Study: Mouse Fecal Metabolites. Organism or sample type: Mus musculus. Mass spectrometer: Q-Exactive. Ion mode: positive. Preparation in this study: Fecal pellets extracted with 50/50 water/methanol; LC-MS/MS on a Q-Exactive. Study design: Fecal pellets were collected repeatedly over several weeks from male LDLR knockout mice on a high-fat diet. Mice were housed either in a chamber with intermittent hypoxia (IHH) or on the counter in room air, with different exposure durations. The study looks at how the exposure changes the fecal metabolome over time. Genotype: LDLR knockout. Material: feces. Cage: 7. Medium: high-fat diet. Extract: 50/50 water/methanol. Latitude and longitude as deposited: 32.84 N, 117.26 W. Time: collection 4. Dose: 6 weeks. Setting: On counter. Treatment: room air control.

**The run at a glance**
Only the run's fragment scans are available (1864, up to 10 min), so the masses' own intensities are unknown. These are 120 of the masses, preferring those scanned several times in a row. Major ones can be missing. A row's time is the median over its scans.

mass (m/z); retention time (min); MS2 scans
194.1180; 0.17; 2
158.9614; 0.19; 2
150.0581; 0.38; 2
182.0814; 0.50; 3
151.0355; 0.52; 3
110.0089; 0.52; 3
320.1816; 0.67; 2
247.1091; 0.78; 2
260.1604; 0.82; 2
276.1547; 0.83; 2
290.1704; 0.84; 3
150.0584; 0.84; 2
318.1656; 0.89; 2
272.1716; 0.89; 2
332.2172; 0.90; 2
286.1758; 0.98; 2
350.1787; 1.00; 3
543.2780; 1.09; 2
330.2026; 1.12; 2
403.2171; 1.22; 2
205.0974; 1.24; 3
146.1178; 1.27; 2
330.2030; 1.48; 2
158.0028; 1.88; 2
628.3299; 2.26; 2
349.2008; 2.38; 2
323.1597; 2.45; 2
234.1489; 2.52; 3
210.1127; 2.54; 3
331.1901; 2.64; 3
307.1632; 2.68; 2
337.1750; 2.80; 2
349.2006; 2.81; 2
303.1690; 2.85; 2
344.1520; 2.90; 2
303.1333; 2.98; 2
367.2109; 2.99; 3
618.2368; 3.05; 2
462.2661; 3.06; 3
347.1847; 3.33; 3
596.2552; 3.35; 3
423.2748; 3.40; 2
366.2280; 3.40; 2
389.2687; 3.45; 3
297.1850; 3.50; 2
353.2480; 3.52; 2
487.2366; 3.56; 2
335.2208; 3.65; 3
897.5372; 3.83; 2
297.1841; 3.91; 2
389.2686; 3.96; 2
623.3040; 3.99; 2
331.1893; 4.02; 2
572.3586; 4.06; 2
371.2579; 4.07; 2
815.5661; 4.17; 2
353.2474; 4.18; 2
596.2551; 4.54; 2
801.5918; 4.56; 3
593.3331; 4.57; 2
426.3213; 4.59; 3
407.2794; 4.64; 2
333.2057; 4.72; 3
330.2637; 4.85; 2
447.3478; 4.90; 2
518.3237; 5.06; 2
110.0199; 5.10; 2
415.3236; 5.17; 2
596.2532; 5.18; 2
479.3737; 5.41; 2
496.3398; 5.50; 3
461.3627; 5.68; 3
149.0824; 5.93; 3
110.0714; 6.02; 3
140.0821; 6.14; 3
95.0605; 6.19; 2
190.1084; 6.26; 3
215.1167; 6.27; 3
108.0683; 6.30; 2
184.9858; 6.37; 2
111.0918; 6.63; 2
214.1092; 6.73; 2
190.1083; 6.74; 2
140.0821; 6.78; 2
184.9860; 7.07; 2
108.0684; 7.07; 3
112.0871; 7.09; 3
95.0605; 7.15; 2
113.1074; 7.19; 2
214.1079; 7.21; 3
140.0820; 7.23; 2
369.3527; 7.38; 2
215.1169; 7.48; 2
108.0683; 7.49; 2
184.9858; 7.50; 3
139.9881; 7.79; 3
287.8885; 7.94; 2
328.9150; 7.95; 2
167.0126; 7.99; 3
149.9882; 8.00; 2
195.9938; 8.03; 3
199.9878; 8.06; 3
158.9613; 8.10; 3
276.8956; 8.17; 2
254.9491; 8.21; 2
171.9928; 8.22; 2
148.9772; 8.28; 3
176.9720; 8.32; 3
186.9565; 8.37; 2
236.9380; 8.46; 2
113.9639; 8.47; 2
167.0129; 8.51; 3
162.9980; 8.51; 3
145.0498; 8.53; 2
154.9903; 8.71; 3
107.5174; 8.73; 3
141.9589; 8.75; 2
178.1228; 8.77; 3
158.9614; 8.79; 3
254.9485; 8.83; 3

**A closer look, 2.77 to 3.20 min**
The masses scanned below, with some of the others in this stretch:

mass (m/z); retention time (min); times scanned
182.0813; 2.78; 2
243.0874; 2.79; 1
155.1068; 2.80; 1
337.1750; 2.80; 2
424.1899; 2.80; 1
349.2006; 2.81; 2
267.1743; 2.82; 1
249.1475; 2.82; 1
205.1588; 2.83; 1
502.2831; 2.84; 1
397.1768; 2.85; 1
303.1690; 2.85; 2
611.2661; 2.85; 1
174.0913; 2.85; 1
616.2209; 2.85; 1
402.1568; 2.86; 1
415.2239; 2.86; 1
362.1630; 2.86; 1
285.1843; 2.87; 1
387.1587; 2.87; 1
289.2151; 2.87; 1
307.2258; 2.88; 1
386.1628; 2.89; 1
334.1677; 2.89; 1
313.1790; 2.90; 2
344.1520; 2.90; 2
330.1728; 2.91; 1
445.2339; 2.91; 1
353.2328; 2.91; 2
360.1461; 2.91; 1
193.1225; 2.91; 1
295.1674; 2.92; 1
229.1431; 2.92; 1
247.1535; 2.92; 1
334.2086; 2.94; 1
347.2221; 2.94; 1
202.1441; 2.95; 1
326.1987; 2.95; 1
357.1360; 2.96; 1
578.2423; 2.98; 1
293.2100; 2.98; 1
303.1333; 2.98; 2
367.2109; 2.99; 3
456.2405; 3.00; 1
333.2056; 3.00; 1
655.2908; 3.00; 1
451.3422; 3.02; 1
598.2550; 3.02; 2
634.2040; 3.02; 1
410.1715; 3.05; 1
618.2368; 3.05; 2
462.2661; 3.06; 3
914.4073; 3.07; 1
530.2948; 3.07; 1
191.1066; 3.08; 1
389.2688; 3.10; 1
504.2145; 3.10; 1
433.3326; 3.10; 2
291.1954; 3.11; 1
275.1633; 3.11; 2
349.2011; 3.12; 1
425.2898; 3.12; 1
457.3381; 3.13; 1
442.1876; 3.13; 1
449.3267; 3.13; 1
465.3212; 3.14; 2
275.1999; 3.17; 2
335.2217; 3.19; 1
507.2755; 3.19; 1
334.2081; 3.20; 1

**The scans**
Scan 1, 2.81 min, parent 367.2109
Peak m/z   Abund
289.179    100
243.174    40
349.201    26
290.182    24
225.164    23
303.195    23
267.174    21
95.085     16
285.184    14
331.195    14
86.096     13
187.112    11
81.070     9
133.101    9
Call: Neutral losses: H2O to 349.201, CH2O2 + H2O to 303.195. Small ions: 133.101 C10H13+, 95.085 C7H11+, 86.096 C5H12N+, 81.070 C6H9+. No confident formula. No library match.

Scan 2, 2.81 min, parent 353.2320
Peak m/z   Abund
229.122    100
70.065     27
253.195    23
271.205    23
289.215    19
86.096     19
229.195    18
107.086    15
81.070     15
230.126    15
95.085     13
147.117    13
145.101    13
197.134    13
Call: Neutral losses: CH2O2 + H2O to 289.215. Small ions: 147.117 C11H15+, 145.101 C11H13+, 107.086 C8H11+, 95.085 C7H11+, 86.096 C5H12N+, 81.070 C6H9+, 70.065 C4H8N+. No confident formula. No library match.

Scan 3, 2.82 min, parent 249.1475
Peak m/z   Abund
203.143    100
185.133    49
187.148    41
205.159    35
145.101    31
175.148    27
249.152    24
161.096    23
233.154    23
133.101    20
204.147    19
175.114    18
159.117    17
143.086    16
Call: Neutral losses: CO2 to 205.159, CH2O2 to 203.143, CH2O2 + H2O to 185.133, C2H2O3 to 175.148. Small ions: 159.117 C12H15+, 145.101 C11H13+, 143.086 C11H11+, 133.101 C10H13+. No confident formula. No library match.

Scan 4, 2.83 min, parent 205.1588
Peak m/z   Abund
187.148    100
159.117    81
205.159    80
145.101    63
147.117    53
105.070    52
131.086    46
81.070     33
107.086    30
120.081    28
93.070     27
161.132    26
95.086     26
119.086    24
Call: Neutral losses: H2O to 187.148, C2H6O to 159.117. Small ions: 161.132 C12H17+, 159.117 C12H15+, 147.117 C11H15+, 145.101 C11H13+, 131.086 C10H11+, 119.086 C9H11+, 107.086 C8H11+, 105.070 C8H9+, 95.086 C7H11+, 93.070 C7H9+, 81.070 C6H9+. No confident formula. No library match.

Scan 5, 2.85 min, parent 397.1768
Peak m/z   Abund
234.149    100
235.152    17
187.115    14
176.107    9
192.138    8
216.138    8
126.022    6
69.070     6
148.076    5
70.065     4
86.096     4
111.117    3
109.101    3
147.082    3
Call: Ion formula probably C19H29N2O5S+. This scan alone may not settle the call.
Peak formulas, by exact mass: 234.149 C14H20NO2+ | 216.138 C14H18NO+ | 192.138 C12H18NO+ | 187.115 C10H19OS+ | 176.107 C11H14NO+ | 148.076 C9H10NO+ | 126.022 C2H8NO3S+ | 70.065 C4H8N+ | 69.070 C5H9+

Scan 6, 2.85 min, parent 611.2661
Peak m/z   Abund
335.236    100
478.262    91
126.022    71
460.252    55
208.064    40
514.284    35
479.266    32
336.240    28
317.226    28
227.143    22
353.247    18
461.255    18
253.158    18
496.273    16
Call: Ion C26H47N2O10S2+, likely [M+NH4]+ of C26H43NO10S2; structure open. Class: Steroids and steroid derivatives.
Peak formulas, by exact mass: 514.284 C26H44NO7S+ (H3NO3S lost) | 478.262 C22H40NO10+ | 460.252 C23H40O7S+• | 227.143 C16H19O+ | 208.064 C7H14NO4S+ | 126.022 C2H8NO3S+

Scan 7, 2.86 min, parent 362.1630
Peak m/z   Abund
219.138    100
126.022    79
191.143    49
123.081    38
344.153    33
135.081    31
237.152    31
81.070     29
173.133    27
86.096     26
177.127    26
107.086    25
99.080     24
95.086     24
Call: Ion formula probably C16H28NO6S+.
Peak formulas, by exact mass: 344.153 C16H26NO5S+ (H2O lost) | 237.152 C11H25O3S+ | 219.138 C14H19O2+ | 191.143 C13H19O+ | 177.127 C12H17O+ | 173.133 C13H17+ | 135.081 C9H11O+ | 126.022 C2H8NO3S+ | 123.081 C8H11O+ | 107.086 C8H11+ | 99.080 C6H11O+ | 95.086 C7H11+ | 86.096 C5H12N+ | 81.070 C6H9+

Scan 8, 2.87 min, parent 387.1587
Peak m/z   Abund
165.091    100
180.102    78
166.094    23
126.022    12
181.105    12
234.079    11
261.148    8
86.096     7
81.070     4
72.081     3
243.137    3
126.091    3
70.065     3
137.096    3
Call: Small ions: 86.096 C5H12N+. Tentative formulas, best first: C17H27N2O6S+ 0.32. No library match.

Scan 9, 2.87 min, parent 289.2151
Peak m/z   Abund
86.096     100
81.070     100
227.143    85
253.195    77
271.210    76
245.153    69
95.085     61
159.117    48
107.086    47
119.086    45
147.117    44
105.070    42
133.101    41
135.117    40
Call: Neutral losses: 2 H2O to 253.195. Small ions: 159.117 C12H15+, 147.117 C11H15+, 135.117 C10H15+, 133.101 C10H13+, 119.086 C9H11+, 107.086 C8H11+, 105.070 C8H9+, 95.085 C7H11+, 86.096 C5H12N+, 81.070 C6H9+. No confident formula. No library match.

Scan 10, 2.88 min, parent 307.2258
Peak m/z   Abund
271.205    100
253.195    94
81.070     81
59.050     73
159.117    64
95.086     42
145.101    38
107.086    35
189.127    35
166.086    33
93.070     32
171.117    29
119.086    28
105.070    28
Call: Neutral losses: 2 H2O to 271.205, 3 H2O to 253.195. Small ions: 159.117 C12H15+, 145.101 C11H13+, 119.086 C9H11+, 107.086 C8H11+, 105.070 C8H9+, 95.086 C7H11+, 93.070 C7H9+, 81.070 C6H9+, 59.050 C3H7O+. No confident formula. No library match.

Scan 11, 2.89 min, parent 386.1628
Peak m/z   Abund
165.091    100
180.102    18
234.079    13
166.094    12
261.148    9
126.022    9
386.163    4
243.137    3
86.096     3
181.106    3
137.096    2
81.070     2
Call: Tentatively alpha-CEHC taurine, Cc1c(C)c2c(c(C)c1O)CCC(C)(CCC(=O)NCCS(=O)(=O)O)O2 (C18H27NO6S, [M+H]+). Class: Benzopyrans.
Peak formulas, by exact mass: 386.163 C18H28NO6S+ precursor | 261.148 C16H21O3+ | 234.079 C9H16NO4S+ | 180.102 C10H14NO2+ | 165.091 C10H13O2+ | 126.022 C2H8NO3S+
Candidates for C18H27NO6S [M+H]+, with the chance of each: alpha-CEHC taurine, Cc1c(C)c2c(c(C)c1O)CCC(C)(CCC(=O)NCCS(=O)(=O)O)O2 67% | other 33%

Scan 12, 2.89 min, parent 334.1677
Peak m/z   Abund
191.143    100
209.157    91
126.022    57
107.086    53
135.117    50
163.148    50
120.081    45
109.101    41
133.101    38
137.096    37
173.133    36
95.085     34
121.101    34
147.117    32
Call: Tentatively the lipid FA 13:2;O amide of taurine (C15H27NO5S, [M+H]+).
Peak formulas, by exact mass: 191.143 C13H19O+ | 173.133 C13H17+ | 163.148 C12H19+ | 147.117 C11H15+ | 137.096 C9H13O+ | 135.117 C10H15+ | 133.101 C10H13+ | 126.022 C2H8NO3S+ | 121.101 C9H13+ | 120.081 C8H10N+ | 109.101 C8H13+ | 107.086 C8H11+ | 95.085 C7H11+

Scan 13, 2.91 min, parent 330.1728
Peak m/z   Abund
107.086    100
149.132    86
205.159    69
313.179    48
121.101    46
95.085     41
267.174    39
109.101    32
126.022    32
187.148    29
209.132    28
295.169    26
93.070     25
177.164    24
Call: Ion formula probably C16H28NO4S+. This scan alone may not settle the call.
Peak formulas, by exact mass: 205.159 C14H21O+ | 187.148 C14H19+ | 177.164 C13H21+ | 149.132 C11H17+ | 126.022 C2H8NO3S+ | 121.101 C9H13+ | 109.101 C8H13+ | 107.086 C8H11+ | 95.085 C7H11+ | 93.070 C7H9+

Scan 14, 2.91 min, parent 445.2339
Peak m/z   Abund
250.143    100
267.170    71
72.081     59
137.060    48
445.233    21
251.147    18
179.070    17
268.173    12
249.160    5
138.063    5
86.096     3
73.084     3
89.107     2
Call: Tentatively JBIR-94, COc1cc(CCC(=O)NCCCCNC(=O)CCc2ccc(O)c(OC)c2)ccc1O (C24H32N2O6, [M+H]+). Class: Phenols.
Peak formulas, by exact mass: 445.233 C24H33N2O6+ precursor | 267.170 C14H23N2O3+ | 250.143 C14H20NO3+ | 249.160 C14H21N2O2+ | 179.070 C10H11O3+ | 137.060 C8H9O2+ | 72.081 C4H10N+
Candidates for C24H32N2O6 [M+H]+, with the chance of each: JBIR-94, COc1cc(CCC(=O)NCCCCNC(=O)CCc2ccc(O)c(OC)c2)ccc1O 70% | other 30%

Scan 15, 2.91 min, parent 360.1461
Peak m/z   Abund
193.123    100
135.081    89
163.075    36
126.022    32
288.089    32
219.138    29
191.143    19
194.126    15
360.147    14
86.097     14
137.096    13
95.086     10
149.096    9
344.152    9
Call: Ion C16H26NO6S+, likely [M+H]+ of C16H25NO6S; structure open. This scan alone may not settle the call.
Peak formulas, by exact mass: 360.147 C16H26NO6S+ precursor | 288.089 C12H18NO5S+ (C4H8O lost) | 219.138 C14H19O2+ | 193.123 C12H17O2+ | 191.143 C13H19O+ | 163.075 C10H11O2+ | 149.096 C10H13O+ | 137.096 C9H13O+ | 135.081 C9H11O+ | 126.022 C2H8NO3S+ | 95.086 C7H11+ | 86.097 C5H12N+
Candidates for C16H25NO6S [M+H]+, with the chance of each: COc1cc(CCCCCCC(=O)NCCS(=O)(=O)O)ccc1O (in silico) 14% | other 86%

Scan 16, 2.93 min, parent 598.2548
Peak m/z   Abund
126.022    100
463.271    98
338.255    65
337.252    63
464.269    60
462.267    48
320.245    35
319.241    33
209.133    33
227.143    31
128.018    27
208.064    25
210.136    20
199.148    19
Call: No confident formula. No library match.

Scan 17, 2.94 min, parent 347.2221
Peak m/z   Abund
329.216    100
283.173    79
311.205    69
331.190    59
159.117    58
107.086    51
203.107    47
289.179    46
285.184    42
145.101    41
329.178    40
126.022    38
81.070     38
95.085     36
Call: Ion C21H31O4+, likely [M+H]+ of C21H30O4; structure open.
Peak formulas, by exact mass: 331.190 C20H27O4+ (CH4 lost) | 289.179 C18H25O3+ (C3H6O lost) | 285.184 C19H25O2+ (C2H6O2 lost) | 203.107 C13H15O2+ | 159.117 C12H15+ | 145.101 C11H13+ | 107.086 C8H11+ | 95.085 C7H11+ | 81.070 C6H9+
Candidates, with the chance of each: Tetrahydrocortisone, CC12CCC(O)CC1CCC1C2C(=O)CC2(C)C1CCC2(O)C(=O)CO as [M+H-H2O]+ 15% | C=CC1(C)CCC2C(O)(CCC3C(C=O)=C(C(=O)OC)CCC32C)C1 as [M+H]+ 5% | other 80%

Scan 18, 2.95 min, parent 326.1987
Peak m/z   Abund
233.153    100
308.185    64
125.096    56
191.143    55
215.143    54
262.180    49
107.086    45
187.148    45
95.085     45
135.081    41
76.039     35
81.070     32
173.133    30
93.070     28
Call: Small ions: 173.133 C13H17+, 135.081 C9H11O+, 125.096 C8H13O+, 107.086 C8H11+, 95.085 C7H11+, 93.070 C7H9+, 81.070 C6H9+, 76.039 C2H6NO2+. No confident formula. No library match.

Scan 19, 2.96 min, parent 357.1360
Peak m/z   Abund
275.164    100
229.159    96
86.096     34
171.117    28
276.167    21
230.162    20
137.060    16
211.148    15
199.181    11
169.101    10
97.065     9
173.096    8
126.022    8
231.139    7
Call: Small ions: 171.117 C13H15+, 169.101 C13H13+, 86.096 C5H12N+. No confident formula. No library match.

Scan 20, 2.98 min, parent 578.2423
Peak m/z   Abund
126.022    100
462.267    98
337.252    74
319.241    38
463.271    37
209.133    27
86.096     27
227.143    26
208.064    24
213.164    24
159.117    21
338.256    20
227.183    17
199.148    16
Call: [M+H-H2O]+ of C26H45NO10S2; a weak lead is 3-Sulfocholyltaurine, CC(CCC(=O)NCCS(=O)(=O)O)C1CCC2C3C(O)CC4CC(OS(=O)(=O)O)CCC4(C)C3CC(O)C12C or something close to it.
Peak formulas, by exact mass: 337.252 C24H33O+ | 319.241 C24H31+ | 227.183 C14H27S+ | 227.143 C16H19O+ | 213.164 C16H21+ | 209.133 C16H17+ | 208.064 C7H14NO4S+ | 199.148 C15H19+ | 159.117 C12H15+ | 126.022 C2H8NO3S+ | 86.096 C5H12N+
Candidates, with the chance of each: 3-Sulfocholyltaurine, CC(CCC(=O)NCCS(=O)(=O)O)C1CCC2C3C(O)CC4CC(OS(=O)(=O)O)CCC4(C)C3CC(O)C12C as [M+H-H2O]+ 20% | CC(CCC(=O)NCCS(=O)(=O)O)C1CCC2C3C(OS(=O)(=O)O)CC4CC(O)CCC4(C)C3CC(O)C12C as [M+H-H2O]+ 7% | CC(CCC(=O)NCCS(=O)(=O)O)C1CCC2C3C(O)C=C4CC(OS(=O)(=O)O)CCC4(C)C3CCC12C as [M+H]+ 6% | other 67%

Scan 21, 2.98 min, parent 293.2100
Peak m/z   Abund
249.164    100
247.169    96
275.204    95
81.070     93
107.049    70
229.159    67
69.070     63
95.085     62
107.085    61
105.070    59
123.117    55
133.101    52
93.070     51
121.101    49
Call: Neutral losses: C2H6O to 247.169. Small ions: 133.101 C10H13+, 123.117 C9H15+, 121.101 C9H13+, 107.085 C8H11+, 105.070 C8H9+, 95.085 C7H11+, 93.070 C7H9+, 81.070 C6H9+, 69.070 C5H9+. No confident formula. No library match.

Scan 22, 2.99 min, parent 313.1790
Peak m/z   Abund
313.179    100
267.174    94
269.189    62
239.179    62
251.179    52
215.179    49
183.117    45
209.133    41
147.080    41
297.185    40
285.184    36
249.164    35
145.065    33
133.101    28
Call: Neutral losses: CO to 285.184, CO2 to 269.189, CH2O2 to 267.174, C2H2O3 to 239.179. Small ions: 133.101 C10H13+. No confident formula. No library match.

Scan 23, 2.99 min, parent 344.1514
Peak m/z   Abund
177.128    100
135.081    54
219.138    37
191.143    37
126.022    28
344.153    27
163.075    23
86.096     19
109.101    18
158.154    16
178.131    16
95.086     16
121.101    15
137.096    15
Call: Ion C16H26NO5S+, likely [M+H]+ of C16H25NO5S; structure open.
Peak formulas, by exact mass: 344.153 C16H26NO5S+ precursor | 219.138 C14H19O2+ | 191.143 C13H19O+ | 177.128 C12H17O+ | 163.075 C10H11O2+ | 158.154 C9H20NO+ | 137.096 C9H13O+ | 135.081 C9H11O+ | 126.022 C2H8NO3S+ | 121.101 C9H13+ | 109.101 C8H13+ | 95.086 C7H11+ | 86.096 C5H12N+

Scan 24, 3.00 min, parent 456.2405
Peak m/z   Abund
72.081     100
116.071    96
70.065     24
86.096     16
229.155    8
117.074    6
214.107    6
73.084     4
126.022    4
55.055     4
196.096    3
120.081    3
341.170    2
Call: Small ions: 116.071 C5H10NO2+, 86.096 C5H12N+, 72.081 C4H10N+, 70.065 C4H8N+. No confident formula. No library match.

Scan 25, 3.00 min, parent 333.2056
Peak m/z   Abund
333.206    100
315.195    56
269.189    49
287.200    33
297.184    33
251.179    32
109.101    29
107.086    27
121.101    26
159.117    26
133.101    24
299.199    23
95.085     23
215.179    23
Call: Neutral losses: H2O to 315.195, 2 H2O to 297.184, CH2O2 to 287.200, CH2O2 + H2O to 269.189. Small ions: 159.117 C12H15+, 133.101 C10H13+, 121.101 C9H13+, 109.101 C8H13+, 107.086 C8H11+, 95.085 C7H11+. No confident formula. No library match.

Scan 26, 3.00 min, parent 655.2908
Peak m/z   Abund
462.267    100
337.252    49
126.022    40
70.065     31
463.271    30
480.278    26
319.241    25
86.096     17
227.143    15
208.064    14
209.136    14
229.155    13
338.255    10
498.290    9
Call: Ion C28H51N2O11S2+, likely [M+NH4]+ of C28H47NO11S2; structure open.
Peak formulas, by exact mass: 480.278 C26H42NO5S+ | 462.267 C26H40NO4S+ | 229.155 C11H21N2O3+ | 227.143 C16H19O+ | 209.136 C13H21S+ | 208.064 C7H14NO4S+ | 126.022 C2H8NO3S+ | 86.096 C5H12N+ | 70.065 C4H8N+

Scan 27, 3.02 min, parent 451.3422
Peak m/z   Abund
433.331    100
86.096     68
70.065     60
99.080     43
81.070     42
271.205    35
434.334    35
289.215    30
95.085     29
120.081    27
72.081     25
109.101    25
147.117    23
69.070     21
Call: Neutral losses: H2O to 433.331. Tentative formulas, best first: C28H43N4O+ 0.74. If right, neutral C28H42N4O, [M+H]+. Under C28H43N4O+: fragments: 433.331 C28H41N4+, 271.205 C19H27O+, 147.117 C11H15+, 120.081 C8H10N+, 109.101 C8H13+, 99.080 C6H11O+, 95.085 C7H11+, 86.096 C5H12N+, 81.070 C6H9+, 72.081 C4H10N+, 70.065 C4H8N+, 69.070 C5H9+. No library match.

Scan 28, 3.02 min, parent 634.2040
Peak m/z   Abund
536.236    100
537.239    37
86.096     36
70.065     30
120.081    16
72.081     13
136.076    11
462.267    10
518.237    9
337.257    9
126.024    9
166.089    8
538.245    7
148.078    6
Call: Small ions: 136.076 C8H10NO+, 120.081 C8H10N+, 86.096 C5H12N+, 72.081 C4H10N+, 70.065 C4H8N+. No confident formula. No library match.

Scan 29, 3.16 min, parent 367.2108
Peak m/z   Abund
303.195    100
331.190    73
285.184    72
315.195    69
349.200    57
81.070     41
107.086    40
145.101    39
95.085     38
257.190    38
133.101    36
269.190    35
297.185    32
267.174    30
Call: Neutral losses: H2O to 349.200, 2 H2O to 331.190, CH2O2 + H2O to 303.195. Small ions: 145.101 C11H13+, 133.101 C10H13+, 107.086 C8H11+, 95.085 C7H11+, 81.070 C6H9+. No confident formula. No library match.

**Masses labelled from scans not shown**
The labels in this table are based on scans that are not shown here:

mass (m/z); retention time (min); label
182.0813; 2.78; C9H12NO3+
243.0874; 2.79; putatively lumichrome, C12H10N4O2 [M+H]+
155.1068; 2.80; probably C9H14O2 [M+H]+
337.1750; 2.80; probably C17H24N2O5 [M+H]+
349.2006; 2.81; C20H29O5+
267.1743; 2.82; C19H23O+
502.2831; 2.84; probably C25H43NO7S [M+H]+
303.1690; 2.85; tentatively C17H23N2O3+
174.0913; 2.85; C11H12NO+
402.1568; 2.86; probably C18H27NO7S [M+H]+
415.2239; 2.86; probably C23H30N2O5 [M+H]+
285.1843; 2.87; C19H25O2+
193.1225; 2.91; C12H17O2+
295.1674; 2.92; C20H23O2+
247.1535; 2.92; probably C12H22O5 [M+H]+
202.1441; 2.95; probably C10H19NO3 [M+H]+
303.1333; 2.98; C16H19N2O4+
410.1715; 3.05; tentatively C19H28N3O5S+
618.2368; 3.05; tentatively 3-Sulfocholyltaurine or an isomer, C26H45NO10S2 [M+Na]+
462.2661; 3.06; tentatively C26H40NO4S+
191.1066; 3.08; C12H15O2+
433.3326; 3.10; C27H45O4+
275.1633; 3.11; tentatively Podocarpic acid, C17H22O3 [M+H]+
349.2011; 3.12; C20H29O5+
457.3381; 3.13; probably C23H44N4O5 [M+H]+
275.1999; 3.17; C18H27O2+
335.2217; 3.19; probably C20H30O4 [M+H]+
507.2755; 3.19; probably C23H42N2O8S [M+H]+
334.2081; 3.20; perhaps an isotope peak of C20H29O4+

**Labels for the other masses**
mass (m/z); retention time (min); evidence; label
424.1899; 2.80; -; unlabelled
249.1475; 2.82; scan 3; unlabelled
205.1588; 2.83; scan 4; unlabelled
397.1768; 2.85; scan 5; tentatively C19H29N2O5S+
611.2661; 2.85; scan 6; probably C26H43NO10S2 [M+NH4]+
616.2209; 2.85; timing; probably [M+Na]+ of the molecule that gives 611.2661 (C26H43NO10S2)
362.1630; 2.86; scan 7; tentatively C16H28NO6S+
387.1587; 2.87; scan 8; unlabelled
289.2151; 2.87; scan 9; unlabelled
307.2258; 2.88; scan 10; unlabelled
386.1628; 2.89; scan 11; tentatively alpha-CEHC taurine, C18H27NO6S [M+H]+
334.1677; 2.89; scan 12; tentatively FA 13:2;O amide of taurine, C15H27NO5S [M+H]+
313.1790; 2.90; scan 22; unlabelled
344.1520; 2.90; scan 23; probably C16H25NO5S [M+H]+
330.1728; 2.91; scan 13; tentatively C16H28NO4S+
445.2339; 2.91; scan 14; tentatively JBIR-94, C24H32N2O6 [M+H]+
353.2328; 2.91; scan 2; unlabelled
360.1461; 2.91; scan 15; probably C16H25NO6S [M+H]+
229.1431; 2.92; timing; probably [M+H-H2O]+ of the molecule that gives 247.1535 (C12H22O5)
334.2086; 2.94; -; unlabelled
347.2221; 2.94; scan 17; probably C21H30O4 [M+H]+
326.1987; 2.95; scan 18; unlabelled
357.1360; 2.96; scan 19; unlabelled
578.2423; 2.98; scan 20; tentatively 3-Sulfocholyltaurine or an isomer, C26H45NO10S2 [M+H-H2O]+
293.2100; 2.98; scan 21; unlabelled
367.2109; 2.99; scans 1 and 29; unlabelled
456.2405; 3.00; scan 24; unlabelled
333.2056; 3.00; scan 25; unlabelled
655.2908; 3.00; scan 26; probably C28H47NO11S2 [M+NH4]+
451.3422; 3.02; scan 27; unlabelled
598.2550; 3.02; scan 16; unlabelled
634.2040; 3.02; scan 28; unlabelled
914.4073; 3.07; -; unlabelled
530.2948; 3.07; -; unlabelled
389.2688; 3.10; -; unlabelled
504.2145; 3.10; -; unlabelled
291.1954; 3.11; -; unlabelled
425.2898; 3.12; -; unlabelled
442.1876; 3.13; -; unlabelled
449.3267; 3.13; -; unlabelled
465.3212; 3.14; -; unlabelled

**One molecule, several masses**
- At 2.85 min, 2 masses probably come from one molecule, C26H43NO10S2: 611.2661 [M+NH4]+ and 616.2209 [M+Na]+.
- At 2.92 min, 2 masses probably come from one molecule, C12H22O5: 247.1535 [M+H]+ and 229.1431 [M+H-H2O]+.